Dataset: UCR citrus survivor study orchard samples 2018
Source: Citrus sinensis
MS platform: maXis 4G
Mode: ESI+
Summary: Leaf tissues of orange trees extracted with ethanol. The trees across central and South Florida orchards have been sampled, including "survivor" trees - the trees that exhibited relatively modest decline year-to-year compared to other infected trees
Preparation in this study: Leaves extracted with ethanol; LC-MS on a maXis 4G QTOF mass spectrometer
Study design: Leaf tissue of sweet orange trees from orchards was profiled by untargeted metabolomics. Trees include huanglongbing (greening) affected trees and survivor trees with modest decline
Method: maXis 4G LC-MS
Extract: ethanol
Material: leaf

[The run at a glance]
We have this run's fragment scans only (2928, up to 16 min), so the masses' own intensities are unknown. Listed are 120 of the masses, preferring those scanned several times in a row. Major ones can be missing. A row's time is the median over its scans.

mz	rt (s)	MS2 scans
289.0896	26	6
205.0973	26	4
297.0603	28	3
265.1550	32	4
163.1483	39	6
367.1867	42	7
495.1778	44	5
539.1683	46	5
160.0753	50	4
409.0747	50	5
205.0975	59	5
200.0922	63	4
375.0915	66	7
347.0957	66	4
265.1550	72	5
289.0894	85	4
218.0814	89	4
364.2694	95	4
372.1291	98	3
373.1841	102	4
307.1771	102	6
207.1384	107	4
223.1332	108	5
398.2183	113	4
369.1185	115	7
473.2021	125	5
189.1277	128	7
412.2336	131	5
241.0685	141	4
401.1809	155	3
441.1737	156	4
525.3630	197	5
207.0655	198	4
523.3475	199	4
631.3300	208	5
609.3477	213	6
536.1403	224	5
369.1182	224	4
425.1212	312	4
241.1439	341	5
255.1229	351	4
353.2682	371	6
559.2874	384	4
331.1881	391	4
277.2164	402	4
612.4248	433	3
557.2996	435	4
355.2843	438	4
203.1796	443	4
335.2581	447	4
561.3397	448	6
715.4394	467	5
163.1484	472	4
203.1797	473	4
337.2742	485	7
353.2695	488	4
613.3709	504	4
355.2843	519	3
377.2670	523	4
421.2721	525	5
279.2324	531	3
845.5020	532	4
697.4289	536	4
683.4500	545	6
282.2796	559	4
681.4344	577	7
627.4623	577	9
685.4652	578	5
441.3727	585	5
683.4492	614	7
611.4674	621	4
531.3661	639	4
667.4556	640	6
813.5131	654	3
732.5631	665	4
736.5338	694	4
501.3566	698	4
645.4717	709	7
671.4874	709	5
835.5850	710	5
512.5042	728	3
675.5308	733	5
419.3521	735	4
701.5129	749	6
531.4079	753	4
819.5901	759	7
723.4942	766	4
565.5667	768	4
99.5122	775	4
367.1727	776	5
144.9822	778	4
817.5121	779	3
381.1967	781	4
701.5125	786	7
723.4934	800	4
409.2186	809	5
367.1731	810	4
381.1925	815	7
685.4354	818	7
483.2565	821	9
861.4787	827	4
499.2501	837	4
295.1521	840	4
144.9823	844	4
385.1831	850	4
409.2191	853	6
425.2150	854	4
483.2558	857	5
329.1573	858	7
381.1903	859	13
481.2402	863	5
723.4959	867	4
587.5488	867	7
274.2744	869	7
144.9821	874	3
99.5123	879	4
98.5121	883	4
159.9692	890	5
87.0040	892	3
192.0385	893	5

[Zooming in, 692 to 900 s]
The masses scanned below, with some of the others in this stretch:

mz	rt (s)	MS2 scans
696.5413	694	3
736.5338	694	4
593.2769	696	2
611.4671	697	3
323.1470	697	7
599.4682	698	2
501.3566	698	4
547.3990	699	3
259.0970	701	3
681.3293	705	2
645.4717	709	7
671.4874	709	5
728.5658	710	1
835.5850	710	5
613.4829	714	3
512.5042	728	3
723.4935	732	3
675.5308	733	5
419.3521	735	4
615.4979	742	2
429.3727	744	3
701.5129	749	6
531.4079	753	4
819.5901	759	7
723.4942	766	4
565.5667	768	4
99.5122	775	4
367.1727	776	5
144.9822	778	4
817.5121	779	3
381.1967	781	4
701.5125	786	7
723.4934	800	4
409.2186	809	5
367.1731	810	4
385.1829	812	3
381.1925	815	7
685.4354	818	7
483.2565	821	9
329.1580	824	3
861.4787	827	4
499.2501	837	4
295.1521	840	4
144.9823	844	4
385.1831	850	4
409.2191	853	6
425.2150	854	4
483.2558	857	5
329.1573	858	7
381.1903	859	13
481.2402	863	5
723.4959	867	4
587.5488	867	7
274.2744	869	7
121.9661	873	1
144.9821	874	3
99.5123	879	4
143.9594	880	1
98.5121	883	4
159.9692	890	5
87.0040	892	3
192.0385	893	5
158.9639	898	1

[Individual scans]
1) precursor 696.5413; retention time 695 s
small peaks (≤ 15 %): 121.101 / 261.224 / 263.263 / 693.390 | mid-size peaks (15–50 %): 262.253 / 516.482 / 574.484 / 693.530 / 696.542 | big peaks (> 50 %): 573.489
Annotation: Tentative composition C40H74NO8+. Class: Sphingolipids.

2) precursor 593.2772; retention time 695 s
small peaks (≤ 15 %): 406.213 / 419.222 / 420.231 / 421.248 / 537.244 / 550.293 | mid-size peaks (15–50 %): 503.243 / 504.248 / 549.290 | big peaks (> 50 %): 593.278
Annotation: Tentative composition C35H37N4O5+. A better scan would help confirm this.

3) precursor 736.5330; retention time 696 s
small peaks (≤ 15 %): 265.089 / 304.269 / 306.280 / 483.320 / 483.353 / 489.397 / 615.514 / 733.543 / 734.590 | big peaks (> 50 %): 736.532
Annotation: Tentative composition C40H75NNaO9+. A better scan would help confirm this.

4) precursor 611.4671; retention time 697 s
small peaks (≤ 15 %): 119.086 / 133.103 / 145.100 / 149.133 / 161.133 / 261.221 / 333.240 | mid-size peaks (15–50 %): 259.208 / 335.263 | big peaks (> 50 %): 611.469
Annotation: Composition C39H63O5+; not identified further. A better scan would help confirm this.

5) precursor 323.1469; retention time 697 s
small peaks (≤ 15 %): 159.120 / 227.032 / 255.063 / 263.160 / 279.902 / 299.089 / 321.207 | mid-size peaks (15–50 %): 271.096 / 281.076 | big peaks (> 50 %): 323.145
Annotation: No confident match or formula.

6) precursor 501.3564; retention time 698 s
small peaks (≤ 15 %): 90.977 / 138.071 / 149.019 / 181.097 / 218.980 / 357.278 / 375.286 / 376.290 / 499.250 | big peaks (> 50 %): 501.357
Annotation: Tentative composition C29H50NaO5+. Another ion of the same compound would help confirm this.

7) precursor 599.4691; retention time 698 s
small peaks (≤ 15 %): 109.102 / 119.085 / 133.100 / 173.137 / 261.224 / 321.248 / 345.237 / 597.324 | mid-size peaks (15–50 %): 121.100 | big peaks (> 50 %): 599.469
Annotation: Tentative composition C38H63O5+. A better scan would help confirm this.

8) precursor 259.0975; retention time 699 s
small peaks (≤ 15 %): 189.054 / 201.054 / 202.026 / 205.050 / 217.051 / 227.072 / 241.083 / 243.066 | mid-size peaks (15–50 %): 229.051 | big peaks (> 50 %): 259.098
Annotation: Neutral losses: CH4O to 227.072, C3H6 to 217.051. Tentative composition C15H15O4+. A better scan would help confirm this.

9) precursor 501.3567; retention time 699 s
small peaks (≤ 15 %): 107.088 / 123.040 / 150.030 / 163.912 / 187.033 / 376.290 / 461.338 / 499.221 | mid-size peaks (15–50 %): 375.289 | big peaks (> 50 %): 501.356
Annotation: Tentative composition C29H50NaO5+. Another ion of the same compound would help confirm this.

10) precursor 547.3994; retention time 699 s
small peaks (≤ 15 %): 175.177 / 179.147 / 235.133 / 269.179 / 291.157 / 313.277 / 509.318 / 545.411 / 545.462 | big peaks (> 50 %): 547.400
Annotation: No annotation.

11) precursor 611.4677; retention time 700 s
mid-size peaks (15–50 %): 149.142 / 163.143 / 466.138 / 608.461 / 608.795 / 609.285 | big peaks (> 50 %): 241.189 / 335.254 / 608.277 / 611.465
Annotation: Tentative composition C39H63O5+. Much of the strong signal is not assigned to this ion.

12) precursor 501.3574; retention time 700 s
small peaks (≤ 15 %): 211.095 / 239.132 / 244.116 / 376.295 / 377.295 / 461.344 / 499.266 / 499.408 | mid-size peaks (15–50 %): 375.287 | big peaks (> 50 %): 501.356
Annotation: Tentative composition C29H50NaO5+. Another ion of the same compound would help confirm this.

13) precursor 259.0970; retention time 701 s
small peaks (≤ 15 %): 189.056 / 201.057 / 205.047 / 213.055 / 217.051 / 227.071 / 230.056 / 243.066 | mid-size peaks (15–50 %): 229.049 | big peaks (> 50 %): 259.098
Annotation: Neutral losses: CH4O to 227.071, C3H6 to 217.051, C2H6O to 213.055. Ion C15H15O4+, likely [M+H]+ of C15H14O4; structure open.
Ranked candidates for C15H14O4 [M+H]+:
  Xanthoxyletin, COc1c2c(cc3oc(=O)ccc13)OC(C)(C)C=C2, p=24%
  5-Methoxyseselin, COc1cc2c(c3oc(=O)ccc13)C=CC(C)(C)O2, p=7%
  none of these, p=69%

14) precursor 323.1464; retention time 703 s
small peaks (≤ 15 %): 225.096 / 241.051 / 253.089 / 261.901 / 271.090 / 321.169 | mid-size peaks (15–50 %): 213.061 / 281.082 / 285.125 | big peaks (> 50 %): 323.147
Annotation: No confident match or formula.

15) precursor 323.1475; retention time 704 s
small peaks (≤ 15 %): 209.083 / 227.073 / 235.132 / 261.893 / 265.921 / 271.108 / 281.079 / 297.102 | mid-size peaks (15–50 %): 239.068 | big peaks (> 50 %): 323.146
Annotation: Tentative composition C15H24NaO6+. The call may need more than this one scan.

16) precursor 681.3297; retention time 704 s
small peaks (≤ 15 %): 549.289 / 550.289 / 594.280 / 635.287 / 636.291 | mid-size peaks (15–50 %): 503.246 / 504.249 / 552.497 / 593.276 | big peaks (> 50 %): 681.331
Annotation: Neutral losses: C2H6O to 635.287, C5H8O4 to 549.289.

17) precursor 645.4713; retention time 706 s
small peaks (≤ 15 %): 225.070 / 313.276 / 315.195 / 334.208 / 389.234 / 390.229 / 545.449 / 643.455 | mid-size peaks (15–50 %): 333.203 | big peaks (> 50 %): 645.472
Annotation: Composition C37H66NaO7+; not identified further. A better scan would help confirm this.
Ranked candidates for C37H66O7 [M+Na]+:
  Bullatacin, CCCCCCCCCCC(O)C1CCC(C2CCC(C(O)CCCCCCCCCCC(O)CC3=CC(C)OC3=O)O2)O1, p=11%
  none of these, p=89%

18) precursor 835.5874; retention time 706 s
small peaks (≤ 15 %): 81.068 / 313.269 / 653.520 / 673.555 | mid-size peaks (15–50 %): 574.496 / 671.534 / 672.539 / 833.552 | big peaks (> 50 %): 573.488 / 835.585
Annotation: No confident match or formula.

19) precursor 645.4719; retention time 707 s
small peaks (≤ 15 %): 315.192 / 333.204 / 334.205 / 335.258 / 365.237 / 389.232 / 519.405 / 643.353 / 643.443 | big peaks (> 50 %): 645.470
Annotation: Assigned product ions: 519.405 C32H55O5+, 389.232 C23H33O5+, 335.258 C21H35O3+. Tentative composition C39H65O7+.

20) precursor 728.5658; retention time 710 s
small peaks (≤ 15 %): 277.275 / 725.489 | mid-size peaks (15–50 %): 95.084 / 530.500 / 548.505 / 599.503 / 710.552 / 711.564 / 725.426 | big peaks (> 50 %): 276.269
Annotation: Lipid HexCer 35:2;O3 (C41H77NO9, [M+H]+); chains and positions are not fixed.

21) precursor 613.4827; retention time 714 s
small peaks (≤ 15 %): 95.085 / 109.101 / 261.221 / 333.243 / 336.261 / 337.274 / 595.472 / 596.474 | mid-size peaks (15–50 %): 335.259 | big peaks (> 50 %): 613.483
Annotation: Fragment formulas: 595.472 C39H63O4+, 337.274 C21H37O3+, 335.259 C21H35O3+, 333.243 C21H33O3+, 261.221 C18H29O+, 109.101 C8H13+. Composition C39H65O5+; not identified further. Class: Glycerolipids.

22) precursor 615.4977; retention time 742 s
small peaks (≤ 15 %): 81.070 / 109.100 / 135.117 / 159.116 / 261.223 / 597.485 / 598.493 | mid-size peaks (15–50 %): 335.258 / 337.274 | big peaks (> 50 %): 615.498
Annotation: Tentative composition C39H67O5+.

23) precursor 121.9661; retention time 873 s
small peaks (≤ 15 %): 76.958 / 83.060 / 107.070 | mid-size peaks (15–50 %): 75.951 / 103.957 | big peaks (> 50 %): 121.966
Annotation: Reads as inorganic or metal-containing ion.

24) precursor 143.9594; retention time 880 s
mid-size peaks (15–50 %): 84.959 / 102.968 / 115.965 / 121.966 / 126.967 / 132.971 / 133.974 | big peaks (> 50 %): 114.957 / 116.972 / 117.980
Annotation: Reads as inorganic or metal-containing ion.

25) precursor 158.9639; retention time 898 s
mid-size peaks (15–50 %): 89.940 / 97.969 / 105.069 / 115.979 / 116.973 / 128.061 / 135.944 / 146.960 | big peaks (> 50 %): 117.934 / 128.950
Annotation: Reads as salt cluster ion.

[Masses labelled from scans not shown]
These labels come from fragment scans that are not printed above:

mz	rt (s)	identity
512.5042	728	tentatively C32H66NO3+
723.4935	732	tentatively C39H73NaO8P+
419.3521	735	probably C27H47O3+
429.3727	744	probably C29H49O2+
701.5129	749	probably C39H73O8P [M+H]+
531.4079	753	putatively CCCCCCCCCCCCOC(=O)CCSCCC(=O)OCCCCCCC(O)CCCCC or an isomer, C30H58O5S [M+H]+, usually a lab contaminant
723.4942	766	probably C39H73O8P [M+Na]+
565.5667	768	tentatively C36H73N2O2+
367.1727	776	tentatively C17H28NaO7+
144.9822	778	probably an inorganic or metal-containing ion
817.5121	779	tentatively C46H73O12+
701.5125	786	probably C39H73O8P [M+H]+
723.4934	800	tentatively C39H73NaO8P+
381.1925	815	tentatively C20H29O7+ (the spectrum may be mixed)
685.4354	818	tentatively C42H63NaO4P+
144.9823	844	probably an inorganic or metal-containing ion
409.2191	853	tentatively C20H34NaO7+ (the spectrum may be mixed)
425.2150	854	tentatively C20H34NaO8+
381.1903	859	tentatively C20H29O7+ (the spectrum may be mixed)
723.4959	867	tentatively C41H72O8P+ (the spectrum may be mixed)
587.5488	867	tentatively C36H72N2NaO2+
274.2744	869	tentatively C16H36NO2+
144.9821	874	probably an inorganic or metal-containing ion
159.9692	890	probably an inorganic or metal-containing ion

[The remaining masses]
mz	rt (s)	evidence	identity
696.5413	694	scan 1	tentatively C40H74NO8+
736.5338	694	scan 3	tentatively C40H75NNaO9+
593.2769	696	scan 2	tentatively C35H37N4O5+
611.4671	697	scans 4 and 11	probably C39H63O5+
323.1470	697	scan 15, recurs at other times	tentatively C15H24NaO6+ (perhaps background, or a peak's tail)
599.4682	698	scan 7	tentatively C38H63O5+
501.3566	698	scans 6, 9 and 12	tentatively C29H50NaO5+
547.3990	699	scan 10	unknown
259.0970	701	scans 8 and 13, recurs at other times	probably C15H14O4 [M+H]+ (perhaps background, or a peak's tail)
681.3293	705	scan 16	unknown
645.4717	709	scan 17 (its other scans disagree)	probably C37H66NaO7+
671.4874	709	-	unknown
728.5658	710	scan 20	HexCer 35:2;O3, C41H77NO9 [M+H]+
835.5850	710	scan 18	unknown
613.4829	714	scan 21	C39H65O5+
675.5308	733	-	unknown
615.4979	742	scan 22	tentatively C39H67O5+
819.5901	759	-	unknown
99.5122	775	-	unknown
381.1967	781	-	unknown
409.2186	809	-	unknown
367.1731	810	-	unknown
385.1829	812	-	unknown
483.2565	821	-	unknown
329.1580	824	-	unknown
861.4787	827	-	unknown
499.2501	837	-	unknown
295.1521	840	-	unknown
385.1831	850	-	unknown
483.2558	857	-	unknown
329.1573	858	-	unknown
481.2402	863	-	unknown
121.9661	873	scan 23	probably an inorganic or metal-containing ion
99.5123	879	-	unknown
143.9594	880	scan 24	probably an inorganic or metal-containing ion
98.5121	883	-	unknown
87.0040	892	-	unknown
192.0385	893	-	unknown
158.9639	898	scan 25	probably a salt cluster ion